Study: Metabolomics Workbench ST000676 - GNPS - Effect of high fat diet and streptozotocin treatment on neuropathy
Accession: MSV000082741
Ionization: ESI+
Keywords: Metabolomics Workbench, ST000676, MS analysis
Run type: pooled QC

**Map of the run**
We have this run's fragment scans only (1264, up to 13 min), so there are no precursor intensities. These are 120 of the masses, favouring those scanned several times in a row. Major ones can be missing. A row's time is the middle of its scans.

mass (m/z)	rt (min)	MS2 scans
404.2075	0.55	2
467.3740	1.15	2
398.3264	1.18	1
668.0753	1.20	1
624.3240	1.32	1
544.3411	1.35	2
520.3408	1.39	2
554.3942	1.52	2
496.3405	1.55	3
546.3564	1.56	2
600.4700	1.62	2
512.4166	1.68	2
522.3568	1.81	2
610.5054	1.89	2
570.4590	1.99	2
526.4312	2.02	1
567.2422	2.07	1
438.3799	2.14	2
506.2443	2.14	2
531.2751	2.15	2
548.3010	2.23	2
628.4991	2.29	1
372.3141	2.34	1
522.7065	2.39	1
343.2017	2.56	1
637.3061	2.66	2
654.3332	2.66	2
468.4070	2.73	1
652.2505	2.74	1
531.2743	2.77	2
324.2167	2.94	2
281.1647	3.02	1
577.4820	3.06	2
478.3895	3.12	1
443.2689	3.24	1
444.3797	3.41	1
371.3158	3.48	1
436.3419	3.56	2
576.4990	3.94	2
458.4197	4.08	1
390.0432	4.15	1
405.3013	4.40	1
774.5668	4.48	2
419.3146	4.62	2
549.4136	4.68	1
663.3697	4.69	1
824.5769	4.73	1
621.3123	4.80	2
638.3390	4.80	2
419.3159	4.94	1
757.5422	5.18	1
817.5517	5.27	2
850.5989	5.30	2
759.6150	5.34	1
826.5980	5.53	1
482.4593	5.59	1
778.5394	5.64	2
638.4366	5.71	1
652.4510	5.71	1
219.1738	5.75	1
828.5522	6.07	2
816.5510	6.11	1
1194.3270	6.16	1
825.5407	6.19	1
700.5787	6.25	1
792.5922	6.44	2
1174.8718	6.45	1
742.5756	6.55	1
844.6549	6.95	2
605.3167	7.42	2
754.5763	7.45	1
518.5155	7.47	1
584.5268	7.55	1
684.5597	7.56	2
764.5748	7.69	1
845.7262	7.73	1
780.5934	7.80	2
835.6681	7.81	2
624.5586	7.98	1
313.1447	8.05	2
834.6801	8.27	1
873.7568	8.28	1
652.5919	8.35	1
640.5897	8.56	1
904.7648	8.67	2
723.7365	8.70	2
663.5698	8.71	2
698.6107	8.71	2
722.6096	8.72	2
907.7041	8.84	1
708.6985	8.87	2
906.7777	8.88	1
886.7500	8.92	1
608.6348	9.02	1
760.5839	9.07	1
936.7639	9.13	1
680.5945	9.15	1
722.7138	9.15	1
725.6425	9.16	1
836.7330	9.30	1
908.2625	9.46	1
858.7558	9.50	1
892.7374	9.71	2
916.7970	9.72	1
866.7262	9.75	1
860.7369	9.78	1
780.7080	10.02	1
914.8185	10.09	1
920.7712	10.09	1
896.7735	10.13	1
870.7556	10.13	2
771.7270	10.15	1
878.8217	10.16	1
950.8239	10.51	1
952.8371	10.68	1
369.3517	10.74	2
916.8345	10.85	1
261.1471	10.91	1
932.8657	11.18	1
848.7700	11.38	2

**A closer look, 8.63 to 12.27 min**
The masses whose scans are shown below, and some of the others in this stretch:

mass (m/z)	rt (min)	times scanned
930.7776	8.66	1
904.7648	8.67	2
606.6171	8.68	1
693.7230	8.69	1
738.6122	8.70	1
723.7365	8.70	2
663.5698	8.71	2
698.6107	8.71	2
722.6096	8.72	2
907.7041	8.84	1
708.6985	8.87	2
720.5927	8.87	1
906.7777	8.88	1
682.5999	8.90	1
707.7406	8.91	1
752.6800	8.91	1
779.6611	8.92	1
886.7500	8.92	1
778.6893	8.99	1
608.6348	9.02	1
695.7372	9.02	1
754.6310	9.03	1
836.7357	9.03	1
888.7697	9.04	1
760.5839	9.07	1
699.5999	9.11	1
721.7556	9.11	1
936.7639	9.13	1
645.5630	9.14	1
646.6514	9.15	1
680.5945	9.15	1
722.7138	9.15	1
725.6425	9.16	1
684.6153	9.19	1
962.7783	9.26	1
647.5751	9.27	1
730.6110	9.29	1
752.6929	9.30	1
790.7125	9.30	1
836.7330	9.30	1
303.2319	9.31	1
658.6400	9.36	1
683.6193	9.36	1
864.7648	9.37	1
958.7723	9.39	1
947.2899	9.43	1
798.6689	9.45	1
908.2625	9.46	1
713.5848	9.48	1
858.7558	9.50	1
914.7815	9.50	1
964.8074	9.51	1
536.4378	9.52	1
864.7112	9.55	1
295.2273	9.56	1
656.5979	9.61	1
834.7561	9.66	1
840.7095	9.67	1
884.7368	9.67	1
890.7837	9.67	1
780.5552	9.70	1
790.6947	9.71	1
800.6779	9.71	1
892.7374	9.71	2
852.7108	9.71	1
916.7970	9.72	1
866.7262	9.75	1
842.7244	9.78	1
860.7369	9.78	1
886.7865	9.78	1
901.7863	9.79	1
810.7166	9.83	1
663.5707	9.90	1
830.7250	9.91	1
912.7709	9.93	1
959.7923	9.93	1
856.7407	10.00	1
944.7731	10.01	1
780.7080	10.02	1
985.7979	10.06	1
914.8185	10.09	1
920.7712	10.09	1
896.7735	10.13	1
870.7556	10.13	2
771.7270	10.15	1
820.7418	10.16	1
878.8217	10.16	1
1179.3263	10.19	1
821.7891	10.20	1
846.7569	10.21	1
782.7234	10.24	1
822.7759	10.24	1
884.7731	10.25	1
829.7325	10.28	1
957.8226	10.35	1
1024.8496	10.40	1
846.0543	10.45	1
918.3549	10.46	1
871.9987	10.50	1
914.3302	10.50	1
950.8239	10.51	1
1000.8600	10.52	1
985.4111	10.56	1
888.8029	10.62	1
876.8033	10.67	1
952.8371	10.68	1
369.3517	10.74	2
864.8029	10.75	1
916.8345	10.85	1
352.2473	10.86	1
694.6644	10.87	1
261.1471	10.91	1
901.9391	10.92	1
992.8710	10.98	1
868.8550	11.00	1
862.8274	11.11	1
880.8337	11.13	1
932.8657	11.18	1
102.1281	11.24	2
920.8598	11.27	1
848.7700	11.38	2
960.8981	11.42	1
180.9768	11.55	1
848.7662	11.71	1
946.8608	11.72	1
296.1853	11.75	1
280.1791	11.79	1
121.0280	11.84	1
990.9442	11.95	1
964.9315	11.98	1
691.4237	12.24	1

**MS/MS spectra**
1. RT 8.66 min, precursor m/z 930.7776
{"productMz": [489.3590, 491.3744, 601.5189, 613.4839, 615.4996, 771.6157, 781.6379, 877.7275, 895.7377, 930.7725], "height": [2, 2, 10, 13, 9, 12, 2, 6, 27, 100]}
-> Likely formula C57H100O8 ([M+NH4]+, ion C57H104NO8+). Confidence 0.94.
Assigned peaks: m/z 491.3744 C30H51O5+; m/z 601.5189 C39H69O4+; m/z 613.4839 C39H65O5+; m/z 615.4996 C39H67O5+; m/z 771.6157 C48H83O7+; m/z 877.7275 C57H97O6+ (2 H2O + NH3 lost); m/z 895.7377 C57H99O7+ (H2O + NH3 lost); m/z 930.7725 C57H104NO8+ (precursor)

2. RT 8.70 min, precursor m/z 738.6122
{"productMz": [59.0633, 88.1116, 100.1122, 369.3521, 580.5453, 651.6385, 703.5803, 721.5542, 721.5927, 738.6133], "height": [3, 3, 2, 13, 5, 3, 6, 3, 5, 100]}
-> Low-mass fragments fit 100.1122 C6H14N+, 88.1116 C5H14N+.

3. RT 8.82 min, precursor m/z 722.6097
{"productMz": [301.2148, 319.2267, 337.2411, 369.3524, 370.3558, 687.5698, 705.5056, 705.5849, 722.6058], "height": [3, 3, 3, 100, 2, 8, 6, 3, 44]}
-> Probably CE 20:4;O2, C47H76O4, as [M+NH4]+. Confidence 0.87.
Assigned peaks: m/z 369.3524 C27H45+; m/z 687.5698 C47H75O3+ (H2O + NH3 lost); m/z 722.6058 C47H80NO4+ (precursor)

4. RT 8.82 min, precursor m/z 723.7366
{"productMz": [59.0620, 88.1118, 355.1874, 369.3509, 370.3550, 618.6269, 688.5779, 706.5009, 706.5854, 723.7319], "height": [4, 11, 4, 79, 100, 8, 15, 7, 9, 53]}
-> Tentative formulas, best first: C46H95N2O3+, score 0.51. The first would be C46H94N2O3 as [M+H]+. Under C46H95N2O3+: assigned ions: 369.3509 C27H45+, 88.1118 C5H14N+.

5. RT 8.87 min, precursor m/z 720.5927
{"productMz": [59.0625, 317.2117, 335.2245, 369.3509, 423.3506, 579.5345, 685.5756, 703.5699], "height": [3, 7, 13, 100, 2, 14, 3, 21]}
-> [M+NH4]+ of C47H74O4; best candidate, uncertain: CCCCCC(O)C=CC1C(=O)C=CC1CC=CCCCC(=O)OC1CCC2(C)C(=CCC3C2CCC2(C)C(C(C)CCCC(C)C)CCC32)C1. Confidence 0.62.
Structure candidates for C47H74O4 [M+NH4]+, most likely first: 62% CCCCCC(O)C=CC1C(=O)C=CC1CC=CCCCC(=O)OC1CCC2(C)C(=CCC3C2CCC2(C)C(C(C)CCCC(C)C)CCC32)C1; 38% none of these
Assigned peaks: m/z 317.2117 C20H29O3+; m/z 335.2245 C23H29NO+•; m/z 369.3509 C27H45+; m/z 579.5345 C37H71O4+

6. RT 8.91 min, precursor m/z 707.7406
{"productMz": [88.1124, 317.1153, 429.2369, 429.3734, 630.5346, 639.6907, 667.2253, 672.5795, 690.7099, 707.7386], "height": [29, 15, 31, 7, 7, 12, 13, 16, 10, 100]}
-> Mass differences fit NH3 to 690.7099. Low-mass fragments fit 88.1124 C5H14N+.

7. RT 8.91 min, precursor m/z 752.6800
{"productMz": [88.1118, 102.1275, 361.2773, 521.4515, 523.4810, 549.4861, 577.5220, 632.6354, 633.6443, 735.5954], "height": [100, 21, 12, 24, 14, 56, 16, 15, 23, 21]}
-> Tentative composition C46H90NO6+. Confidence 0.60.
Assigned peaks: m/z 549.4861 C35H65O4+; m/z 632.6354 C42H82NO2+

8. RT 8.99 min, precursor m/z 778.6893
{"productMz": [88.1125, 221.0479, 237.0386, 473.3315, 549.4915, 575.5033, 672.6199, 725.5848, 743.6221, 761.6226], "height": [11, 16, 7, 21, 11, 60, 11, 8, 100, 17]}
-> Tentative composition C48H92NO6+. This scan alone may not settle the call.

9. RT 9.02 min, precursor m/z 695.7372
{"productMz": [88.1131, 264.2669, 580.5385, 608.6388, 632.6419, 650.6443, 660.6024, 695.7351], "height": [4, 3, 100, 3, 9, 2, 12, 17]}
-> Reads as inorganic or metal-containing ion. Confidence 0.80.

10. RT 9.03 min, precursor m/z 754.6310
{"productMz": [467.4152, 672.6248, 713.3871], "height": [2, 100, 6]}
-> Tentative formulas, best first: C43H84N3O7+, score 0.18.

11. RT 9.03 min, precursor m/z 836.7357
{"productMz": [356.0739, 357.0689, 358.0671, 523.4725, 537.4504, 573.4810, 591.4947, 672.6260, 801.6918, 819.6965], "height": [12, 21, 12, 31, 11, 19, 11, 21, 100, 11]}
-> Tentative composition C51H98NO7+. This scan alone may not settle the call. Confidence 0.80.
Assigned peaks: m/z 523.4725 C33H63O4+; m/z 537.4504 C33H61O5+; m/z 591.4947 C37H67O5+; m/z 672.6260 C44H82NO3+; m/z 801.6918 C51H93O6+ (H2O + NH3 lost)

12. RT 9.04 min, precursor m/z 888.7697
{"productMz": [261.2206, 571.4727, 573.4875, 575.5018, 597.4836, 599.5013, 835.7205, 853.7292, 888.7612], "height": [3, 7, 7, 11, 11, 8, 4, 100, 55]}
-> Likely formula C55H98O7 ([M+NH4]+, ion C55H102NO7+). Confidence 0.99.
Assigned peaks: m/z 571.4727 C37H63O4+; m/z 573.4875 C37H65O4+; m/z 575.5018 C37H67O4+; m/z 599.5013 C39H67O4+; m/z 853.7292 C55H97O6+ (H2O + NH3 lost); m/z 888.7612 C55H102NO7+ (precursor)

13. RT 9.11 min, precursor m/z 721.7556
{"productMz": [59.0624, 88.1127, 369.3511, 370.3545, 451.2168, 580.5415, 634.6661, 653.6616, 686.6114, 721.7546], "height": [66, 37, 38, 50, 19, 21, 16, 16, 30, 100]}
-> Low-mass fragments fit 88.1127 C5H14N+.

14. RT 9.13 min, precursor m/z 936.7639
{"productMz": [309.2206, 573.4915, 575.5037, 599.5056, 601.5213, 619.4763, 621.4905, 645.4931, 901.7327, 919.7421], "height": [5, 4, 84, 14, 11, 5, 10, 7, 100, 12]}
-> Tentative composition C59H102NO7+. Confidence 0.79.
Assigned peaks: m/z 309.2206 C22H29O+; m/z 575.5037 C37H67O4+; m/z 919.7421 C59H99O7+ (NH3 lost)

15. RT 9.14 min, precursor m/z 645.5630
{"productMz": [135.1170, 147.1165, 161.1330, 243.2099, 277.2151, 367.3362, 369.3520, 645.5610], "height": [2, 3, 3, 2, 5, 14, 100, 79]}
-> Tentatively the lipid CE 18:4 (C45H72O2, [M+H]+). Confidence 0.60.
Assigned peaks: m/z 277.2151 C18H29O2+; m/z 367.3362 C27H43+; m/z 369.3520 C27H45+; m/z 645.5610 C45H73O2+ (precursor)

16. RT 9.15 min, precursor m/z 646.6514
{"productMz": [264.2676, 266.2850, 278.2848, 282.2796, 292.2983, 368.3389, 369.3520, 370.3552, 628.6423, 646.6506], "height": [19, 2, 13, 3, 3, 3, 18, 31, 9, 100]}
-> Tentative composition C43H84NO2+.

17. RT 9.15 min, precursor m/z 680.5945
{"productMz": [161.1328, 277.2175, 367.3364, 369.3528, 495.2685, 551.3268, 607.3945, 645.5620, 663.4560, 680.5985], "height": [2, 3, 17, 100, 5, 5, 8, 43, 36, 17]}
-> Likely formula C45H74O3 ([M+NH4]+, ion C45H78NO3+). Confidence 0.99.
Assigned peaks: m/z 367.3364 C27H43+; m/z 369.3528 C27H45+; m/z 645.5620 C45H73O2+ (H2O + NH3 lost); m/z 680.5985 C45H78NO3+ (precursor)

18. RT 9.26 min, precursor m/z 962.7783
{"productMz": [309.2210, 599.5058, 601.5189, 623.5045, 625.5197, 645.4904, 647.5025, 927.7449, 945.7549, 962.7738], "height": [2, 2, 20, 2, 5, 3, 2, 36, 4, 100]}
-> Tentative composition C59H105NNaO7+. Another ion of the same compound would help confirm this. Confidence 0.68.
Assigned peaks: m/z 309.2210 C22H29O+; m/z 599.5058 C39H67O4+; m/z 623.5045 C41H67O4+; m/z 625.5197 C41H69O4+; m/z 647.5025 C41H68NaO4+; m/z 945.7549 C59H102NaO7+ (NH3 lost); m/z 962.7738 C59H105NNaO7+ (precursor)

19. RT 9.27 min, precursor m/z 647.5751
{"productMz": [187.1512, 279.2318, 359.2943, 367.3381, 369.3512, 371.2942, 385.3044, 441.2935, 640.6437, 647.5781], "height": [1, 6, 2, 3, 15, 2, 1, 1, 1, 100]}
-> Probably CE 18:3, C45H74O2, as [M+H]+. This scan alone may not settle the call. Confidence 0.84.
Assigned peaks: m/z 279.2318 C18H31O2+; m/z 359.2943 C24H39O2+; m/z 369.3512 C27H45+; m/z 371.2942 C25H39O2+; m/z 647.5781 C45H75O2+ (precursor)

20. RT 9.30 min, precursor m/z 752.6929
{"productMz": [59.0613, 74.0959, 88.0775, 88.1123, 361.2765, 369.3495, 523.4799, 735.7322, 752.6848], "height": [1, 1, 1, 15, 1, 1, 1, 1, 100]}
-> Low-mass fragments fit 88.1123 C5H14N+, 74.0959 C4H12N+. Tentative formulas, best first: C50H90NO3+, score 0.81.

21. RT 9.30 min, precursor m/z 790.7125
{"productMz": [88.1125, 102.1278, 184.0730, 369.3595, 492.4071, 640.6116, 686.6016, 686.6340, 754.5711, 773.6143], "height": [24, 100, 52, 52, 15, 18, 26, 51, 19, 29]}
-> Low-mass fragments fit 102.1278 C6H16N+, 88.1125 C5H14N+.

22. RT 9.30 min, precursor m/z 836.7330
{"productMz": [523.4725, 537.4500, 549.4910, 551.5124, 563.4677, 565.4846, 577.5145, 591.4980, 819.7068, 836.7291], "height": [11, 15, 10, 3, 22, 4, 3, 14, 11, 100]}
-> Likely formula C51H94O7 ([M+NH4]+, ion C51H98NO7+). Confidence 0.98.
Assigned peaks: m/z 523.4725 C33H63O4+; m/z 537.4500 C33H61O5+; m/z 563.4677 C35H63O5+; m/z 565.4846 C35H65O5+; m/z 591.4980 C37H67O5+; m/z 819.7068 C51H95O7+ (NH3 lost); m/z 836.7291 C51H98NO7+ (precursor)

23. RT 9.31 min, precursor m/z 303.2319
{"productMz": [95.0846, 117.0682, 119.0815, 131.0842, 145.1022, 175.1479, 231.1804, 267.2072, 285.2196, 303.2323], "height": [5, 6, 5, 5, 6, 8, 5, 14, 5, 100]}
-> The ion is C20H31O2+.

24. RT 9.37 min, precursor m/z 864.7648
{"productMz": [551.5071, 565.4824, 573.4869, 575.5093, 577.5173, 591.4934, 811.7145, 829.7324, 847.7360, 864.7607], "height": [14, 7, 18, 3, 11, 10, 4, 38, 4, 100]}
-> The ion is C53H102NO7+. This scan alone may not settle the call.

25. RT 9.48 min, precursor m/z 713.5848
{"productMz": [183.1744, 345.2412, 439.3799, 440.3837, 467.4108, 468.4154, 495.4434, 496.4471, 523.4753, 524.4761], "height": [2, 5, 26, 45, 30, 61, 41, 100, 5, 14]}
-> Tentative composition C47H78NaO3+. Another ion of the same compound would help confirm this. Much of the strong signal is not assigned to this ion.

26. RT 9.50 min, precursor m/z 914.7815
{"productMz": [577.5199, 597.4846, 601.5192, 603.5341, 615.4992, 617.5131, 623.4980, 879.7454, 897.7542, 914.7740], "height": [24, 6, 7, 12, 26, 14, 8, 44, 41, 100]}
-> Mass differences fit NH3 to 897.7542.

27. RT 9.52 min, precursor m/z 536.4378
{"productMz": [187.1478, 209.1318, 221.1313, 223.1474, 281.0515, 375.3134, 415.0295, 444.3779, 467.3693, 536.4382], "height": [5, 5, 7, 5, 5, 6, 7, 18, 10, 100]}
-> No confident match or formula.

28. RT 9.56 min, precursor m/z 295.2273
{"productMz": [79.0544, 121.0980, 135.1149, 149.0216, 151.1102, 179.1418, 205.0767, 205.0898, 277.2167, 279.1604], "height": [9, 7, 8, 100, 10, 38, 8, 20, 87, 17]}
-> Mass differences fit H2O to 277.2167. Low-mass fragments fit 79.0544 C6H7+.

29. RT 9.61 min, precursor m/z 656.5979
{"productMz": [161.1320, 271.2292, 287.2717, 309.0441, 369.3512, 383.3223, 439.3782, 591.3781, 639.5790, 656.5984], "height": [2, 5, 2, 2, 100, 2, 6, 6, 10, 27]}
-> Likely formula C43H74O3 ([M+NH4]+, ion C43H78NO3+). Confidence 0.76.
Assigned peaks: m/z 369.3512 C27H45+; m/z 656.5984 C43H78NO3+ (precursor)

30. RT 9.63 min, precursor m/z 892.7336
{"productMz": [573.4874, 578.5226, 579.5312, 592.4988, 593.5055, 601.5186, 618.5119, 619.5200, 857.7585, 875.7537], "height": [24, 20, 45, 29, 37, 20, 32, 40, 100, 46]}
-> Tentative composition C57H96NO6+. The selected precursor is its M+2 isotope peak.

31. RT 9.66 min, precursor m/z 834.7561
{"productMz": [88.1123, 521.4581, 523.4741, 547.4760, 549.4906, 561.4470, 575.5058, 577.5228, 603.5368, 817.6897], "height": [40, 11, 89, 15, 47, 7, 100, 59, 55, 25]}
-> The ion is C52H100NO6+. This scan alone may not settle the call.

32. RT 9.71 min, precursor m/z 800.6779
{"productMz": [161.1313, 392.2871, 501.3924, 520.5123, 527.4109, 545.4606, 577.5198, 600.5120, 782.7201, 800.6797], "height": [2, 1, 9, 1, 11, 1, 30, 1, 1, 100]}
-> Tentative composition C50H90NO6+.
Assigned peaks: m/z 161.1313 C12H17+; m/z 501.3924 C32H53O4+; m/z 527.4109 C34H55O4+; m/z 577.5198 C37H69O4+; m/z 800.6797 C50H90NO6+ (precursor)

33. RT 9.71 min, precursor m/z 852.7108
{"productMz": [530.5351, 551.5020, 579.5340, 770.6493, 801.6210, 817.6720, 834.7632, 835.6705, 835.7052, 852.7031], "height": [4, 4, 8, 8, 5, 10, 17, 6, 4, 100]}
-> Tentative composition C54H94NO6+.

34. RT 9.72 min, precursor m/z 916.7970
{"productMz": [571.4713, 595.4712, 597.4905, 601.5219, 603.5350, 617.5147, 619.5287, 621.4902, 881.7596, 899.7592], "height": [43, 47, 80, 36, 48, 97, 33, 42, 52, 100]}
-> The ion is C57H106NO7+.

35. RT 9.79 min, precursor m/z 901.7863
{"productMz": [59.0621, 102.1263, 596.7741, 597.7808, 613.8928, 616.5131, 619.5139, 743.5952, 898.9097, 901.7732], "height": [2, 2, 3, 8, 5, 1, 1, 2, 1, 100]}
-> Tentative composition C57H105O7+. Another ion of the same compound would help confirm this.

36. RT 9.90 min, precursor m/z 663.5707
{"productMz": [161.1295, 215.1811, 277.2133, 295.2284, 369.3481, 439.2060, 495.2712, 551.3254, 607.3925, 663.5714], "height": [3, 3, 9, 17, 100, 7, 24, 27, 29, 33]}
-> The ion is C45H75O3+. This scan alone may not settle the call.

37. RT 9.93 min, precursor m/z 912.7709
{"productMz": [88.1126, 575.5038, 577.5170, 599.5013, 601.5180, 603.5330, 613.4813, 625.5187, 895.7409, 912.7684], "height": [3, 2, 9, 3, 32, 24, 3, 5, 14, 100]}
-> Tentative composition C57H102NO7+.
Assigned peaks: m/z 575.5038 C37H67O4+; m/z 577.5170 C37H69O4+; m/z 599.5013 C39H67O4+; m/z 601.5180 C39H69O4+; m/z 603.5330 C39H71O4+; m/z 613.4813 C39H65O5+; m/z 625.5187 C41H69O4+; m/z 895.7409 C57H99O7+ (NH3 lost); m/z 912.7684 C57H102NO7+ (precursor)

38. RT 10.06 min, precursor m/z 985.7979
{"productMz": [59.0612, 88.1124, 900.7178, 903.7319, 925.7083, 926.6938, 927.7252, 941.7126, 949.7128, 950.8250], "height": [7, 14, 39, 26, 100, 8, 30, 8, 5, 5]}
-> Tentative composition C63H105N2O6+. Another ion of the same compound would help confirm this. Confidence 0.78.
Assigned peaks: m/z 59.0612 C2H7N2+; m/z 88.1124 C5H14N+; m/z 903.7319 C61H95N2O3+; m/z 927.7252 C60H97NO6+•

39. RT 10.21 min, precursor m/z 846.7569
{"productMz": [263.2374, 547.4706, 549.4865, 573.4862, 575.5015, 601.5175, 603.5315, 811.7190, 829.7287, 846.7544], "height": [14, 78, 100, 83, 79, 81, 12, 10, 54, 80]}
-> triacylglycerol; TG 50:3; C53H96O6; [M+NH4]+. Sum composition; the individual chains are not resolved.
Assigned peaks: m/z 263.2374 C18H31O+; m/z 547.4706 C35H63O4+; m/z 549.4865 C35H65O4+; m/z 573.4862 C37H65O4+; m/z 575.5015 C37H67O4+; m/z 601.5175 C39H69O4+; m/z 603.5315 C39H71O4+; m/z 811.7190 C53H95O5+ (H2O + NH3 lost); m/z 829.7287 C53H97O6+ (NH3 lost); m/z 846.7544 C53H100NO6+ (precursor)

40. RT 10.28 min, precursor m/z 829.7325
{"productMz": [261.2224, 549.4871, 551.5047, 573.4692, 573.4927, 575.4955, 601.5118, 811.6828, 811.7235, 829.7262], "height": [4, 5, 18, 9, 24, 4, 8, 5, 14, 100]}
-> Elutes with scan 39, and the two masses fit one molecule, C53H96O6, as [M+NH4]+ there and [M+H]+ here. So this ion is probably C53H97O6+.

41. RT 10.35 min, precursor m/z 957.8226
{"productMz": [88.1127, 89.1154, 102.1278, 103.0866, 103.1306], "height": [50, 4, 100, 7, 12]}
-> Low-mass fragments fit 103.0866 C4H11N2O+, 102.1278 C6H16N+, 88.1127 C5H14N+.

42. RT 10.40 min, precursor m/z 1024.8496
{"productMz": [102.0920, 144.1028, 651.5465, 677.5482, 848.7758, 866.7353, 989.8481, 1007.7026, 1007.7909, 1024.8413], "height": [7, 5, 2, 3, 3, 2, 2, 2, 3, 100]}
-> Low-mass fragments fit 102.0920 C5H12NO+.

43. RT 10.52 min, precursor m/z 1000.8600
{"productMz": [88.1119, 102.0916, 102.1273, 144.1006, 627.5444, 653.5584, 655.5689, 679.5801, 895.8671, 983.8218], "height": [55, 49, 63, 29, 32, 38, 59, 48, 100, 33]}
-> Low-mass fragments fit 102.1273 C6H16N+, 102.0916 C5H12NO+, 88.1119 C5H14N+.

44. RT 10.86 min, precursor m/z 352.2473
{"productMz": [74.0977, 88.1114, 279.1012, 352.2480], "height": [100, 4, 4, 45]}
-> Tentative composition C20H34NO4+. This scan alone may not settle the call.

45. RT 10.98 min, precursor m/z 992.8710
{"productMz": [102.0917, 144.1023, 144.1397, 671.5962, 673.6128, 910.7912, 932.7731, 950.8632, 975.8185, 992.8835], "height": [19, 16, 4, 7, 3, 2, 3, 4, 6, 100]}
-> Low-mass fragments fit 144.1023 C7H14NO2+, 102.0917 C5H12NO+.

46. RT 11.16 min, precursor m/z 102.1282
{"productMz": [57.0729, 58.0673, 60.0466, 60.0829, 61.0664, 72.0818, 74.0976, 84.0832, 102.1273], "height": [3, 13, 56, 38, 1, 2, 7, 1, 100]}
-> Tentative composition C6H16N+. May be an in-source fragment.

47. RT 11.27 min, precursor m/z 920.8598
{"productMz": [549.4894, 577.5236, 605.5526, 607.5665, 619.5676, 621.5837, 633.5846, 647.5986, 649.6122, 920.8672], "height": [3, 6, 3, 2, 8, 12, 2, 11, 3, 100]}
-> Likely formula C58H110O6 ([M+NH4]+, ion C58H114NO6+). Confidence 0.99. Likely class: Glycerolipids.
Assigned peaks: m/z 549.4894 C35H65O4+; m/z 605.5526 C39H73O4+; m/z 607.5665 C39H75O4+; m/z 619.5676 C40H75O4+; m/z 621.5837 C40H77O4+; m/z 647.5986 C42H79O4+; m/z 649.6122 C42H81O4+; m/z 920.8672 C58H114NO6+ (precursor)

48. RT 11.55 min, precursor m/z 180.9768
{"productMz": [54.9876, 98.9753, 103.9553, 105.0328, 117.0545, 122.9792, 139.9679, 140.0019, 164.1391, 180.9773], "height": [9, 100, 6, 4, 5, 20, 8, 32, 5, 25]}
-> Reads as inorganic or metal-containing ion. Confidence 0.80.

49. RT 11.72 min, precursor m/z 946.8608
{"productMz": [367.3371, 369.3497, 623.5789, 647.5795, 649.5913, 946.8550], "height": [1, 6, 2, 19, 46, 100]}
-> Tentative composition C63H112NO4+. Confidence 0.64.
Structure candidates for C63H108O4 [M+NH4]+, most likely first: 20% CCCCCC=CCC=CCCCCCCCC(=O)OC(CC=CCCCCCCCC(=O)OC1CCC2(C)C(=CCC3C2CCC2(C)C(C(C)CCCC(C)C)CCC32)C1)CCCCCC (in silico); 80% none of these
Assigned peaks: m/z 369.3497 C27H45+; m/z 649.5913 C45H77O2+; m/z 946.8550 C63H112NO4+ (precursor)

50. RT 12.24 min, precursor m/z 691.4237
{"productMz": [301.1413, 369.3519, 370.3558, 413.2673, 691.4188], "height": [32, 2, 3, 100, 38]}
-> Tentative composition C40H60NaO8+. Confidence 0.68.
Assigned peaks: m/z 301.1413 C16H22NaO4+; m/z 691.4188 C40H60NaO8+ (precursor)

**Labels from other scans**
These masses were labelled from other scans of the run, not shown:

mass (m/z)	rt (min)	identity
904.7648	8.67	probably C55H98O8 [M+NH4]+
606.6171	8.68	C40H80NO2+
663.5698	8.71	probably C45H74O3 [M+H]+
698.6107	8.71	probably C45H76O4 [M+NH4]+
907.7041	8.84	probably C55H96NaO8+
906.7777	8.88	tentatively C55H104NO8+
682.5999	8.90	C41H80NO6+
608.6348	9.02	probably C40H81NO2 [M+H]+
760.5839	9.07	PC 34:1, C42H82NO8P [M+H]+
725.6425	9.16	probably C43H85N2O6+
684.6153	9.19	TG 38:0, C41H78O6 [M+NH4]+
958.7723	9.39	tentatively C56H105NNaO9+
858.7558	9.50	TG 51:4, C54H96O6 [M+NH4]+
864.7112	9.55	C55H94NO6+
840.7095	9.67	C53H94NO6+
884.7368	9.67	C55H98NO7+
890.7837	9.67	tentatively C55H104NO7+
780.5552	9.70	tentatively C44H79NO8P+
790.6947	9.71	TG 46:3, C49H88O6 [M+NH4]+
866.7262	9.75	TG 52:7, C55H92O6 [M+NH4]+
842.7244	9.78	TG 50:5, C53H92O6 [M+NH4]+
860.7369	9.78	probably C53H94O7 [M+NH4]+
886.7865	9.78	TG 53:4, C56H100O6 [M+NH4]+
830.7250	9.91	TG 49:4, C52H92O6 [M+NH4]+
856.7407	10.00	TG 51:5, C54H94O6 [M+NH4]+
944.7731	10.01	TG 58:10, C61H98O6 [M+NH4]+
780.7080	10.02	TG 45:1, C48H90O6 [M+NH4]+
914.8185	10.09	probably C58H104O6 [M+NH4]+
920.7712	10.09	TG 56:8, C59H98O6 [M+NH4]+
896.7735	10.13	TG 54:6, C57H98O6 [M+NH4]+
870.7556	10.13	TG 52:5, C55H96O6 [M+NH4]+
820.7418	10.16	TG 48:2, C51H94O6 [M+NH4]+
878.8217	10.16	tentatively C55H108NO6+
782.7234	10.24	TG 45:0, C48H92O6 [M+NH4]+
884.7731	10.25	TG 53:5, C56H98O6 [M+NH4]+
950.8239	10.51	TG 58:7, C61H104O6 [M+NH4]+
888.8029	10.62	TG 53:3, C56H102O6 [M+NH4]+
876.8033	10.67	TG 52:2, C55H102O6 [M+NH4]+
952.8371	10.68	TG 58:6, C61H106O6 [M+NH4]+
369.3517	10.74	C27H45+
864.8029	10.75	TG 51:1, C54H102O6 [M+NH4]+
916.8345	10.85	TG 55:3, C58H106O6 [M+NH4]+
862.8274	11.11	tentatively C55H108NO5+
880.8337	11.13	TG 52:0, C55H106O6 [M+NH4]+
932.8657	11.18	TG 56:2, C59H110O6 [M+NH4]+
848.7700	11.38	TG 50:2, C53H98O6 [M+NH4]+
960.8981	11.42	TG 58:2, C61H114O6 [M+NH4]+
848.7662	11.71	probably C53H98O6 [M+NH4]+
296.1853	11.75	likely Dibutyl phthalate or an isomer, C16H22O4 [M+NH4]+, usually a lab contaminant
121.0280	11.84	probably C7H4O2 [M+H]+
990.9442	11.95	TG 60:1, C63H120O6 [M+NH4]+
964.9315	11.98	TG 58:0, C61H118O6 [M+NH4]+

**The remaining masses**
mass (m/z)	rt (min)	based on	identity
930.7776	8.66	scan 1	probably C57H100O8 [M+NH4]+
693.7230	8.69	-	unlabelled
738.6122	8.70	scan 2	unlabelled
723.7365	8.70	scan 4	unlabelled
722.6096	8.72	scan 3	likely CE 20:4;O2, C47H76O4 [M+NH4]+
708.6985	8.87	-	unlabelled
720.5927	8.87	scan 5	tentatively CCCCCC(O)C=CC1C(=O)C=CC1CC=CCCCC(=O)OC1CCC2(C)C(=CCC3C2CCC2(C)C(C(C)CCCC(C)C)CCC32)C1, C47H74O4 [M+NH4]+
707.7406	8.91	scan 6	unlabelled
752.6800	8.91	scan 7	tentatively C46H90NO6+
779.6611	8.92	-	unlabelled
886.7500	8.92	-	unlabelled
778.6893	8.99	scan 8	tentatively C48H92NO6+
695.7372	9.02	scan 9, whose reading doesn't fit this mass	unlabelled
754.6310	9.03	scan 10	unlabelled
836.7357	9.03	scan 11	tentatively C51H98NO7+
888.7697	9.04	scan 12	probably C55H98O7 [M+NH4]+
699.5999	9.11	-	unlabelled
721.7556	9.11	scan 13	unlabelled
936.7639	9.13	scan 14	tentatively C59H102NO7+
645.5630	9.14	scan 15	tentatively CE 18:4, C45H72O2 [M+H]+
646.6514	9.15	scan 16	tentatively C43H84NO2+
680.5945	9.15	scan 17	probably C45H74O3 [M+NH4]+
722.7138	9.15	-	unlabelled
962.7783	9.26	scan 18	tentatively C59H105NNaO7+
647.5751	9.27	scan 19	likely CE 18:3, C45H74O2 [M+H]+
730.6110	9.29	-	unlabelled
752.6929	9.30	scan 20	unlabelled
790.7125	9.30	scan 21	unlabelled
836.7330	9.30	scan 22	probably C51H94O7 [M+NH4]+
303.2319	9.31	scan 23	probably C20H31O2+
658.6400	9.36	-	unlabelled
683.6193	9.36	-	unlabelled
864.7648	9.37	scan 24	probably C53H102NO7+
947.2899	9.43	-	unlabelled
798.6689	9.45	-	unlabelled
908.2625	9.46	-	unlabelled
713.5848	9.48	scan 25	tentatively C47H78NaO3+ (the spectrum may be mixed)
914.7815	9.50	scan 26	unlabelled
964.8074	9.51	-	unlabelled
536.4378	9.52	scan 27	unlabelled
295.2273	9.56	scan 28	unlabelled
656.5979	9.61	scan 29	probably C43H74O3 [M+NH4]+
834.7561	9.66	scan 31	probably C52H100NO6+
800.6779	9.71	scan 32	tentatively C50H90NO6+
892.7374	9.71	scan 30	perhaps an isotope peak of C57H96NO6+
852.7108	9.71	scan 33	tentatively C54H94NO6+
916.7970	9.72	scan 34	probably C57H106NO7+
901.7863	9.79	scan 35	tentatively C57H105O7+
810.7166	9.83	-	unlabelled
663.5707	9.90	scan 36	probably C45H75O3+
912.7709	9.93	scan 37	tentatively C57H102NO7+
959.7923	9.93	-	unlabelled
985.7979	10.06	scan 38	tentatively C63H105N2O6+
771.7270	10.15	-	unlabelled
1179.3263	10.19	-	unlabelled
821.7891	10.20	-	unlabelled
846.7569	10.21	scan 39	TG 50:3, C53H96O6 [M+NH4]+
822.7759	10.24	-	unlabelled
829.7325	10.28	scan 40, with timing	probably [M+H]+ of the molecule that gives 846.7569 (TG 50:3)
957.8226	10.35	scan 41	unlabelled
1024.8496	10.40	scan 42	unlabelled
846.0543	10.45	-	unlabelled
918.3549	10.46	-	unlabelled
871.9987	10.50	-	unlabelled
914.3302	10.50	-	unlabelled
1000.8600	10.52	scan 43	unlabelled
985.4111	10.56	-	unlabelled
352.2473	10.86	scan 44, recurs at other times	tentatively C20H34NO4+ (perhaps background, or a peak's tail)
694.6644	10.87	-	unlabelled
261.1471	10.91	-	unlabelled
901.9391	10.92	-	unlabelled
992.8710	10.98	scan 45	unlabelled
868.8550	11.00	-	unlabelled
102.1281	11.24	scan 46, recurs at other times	tentatively C6H16N+ (perhaps background, or a peak's tail)
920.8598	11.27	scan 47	probably C58H110O6 [M+NH4]+
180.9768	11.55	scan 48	probably an inorganic or metal-containing ion
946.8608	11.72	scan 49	tentatively C63H112NO4+
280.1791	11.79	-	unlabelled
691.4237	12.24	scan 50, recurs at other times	tentatively C40H60NaO8+ (perhaps background, or a peak's tail)

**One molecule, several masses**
- At 10.21 min, 2 masses probably come from one molecule, TG 50:3 (C53H96O6): 846.7569 [M+NH4]+ and 829.7325 [M+H]+.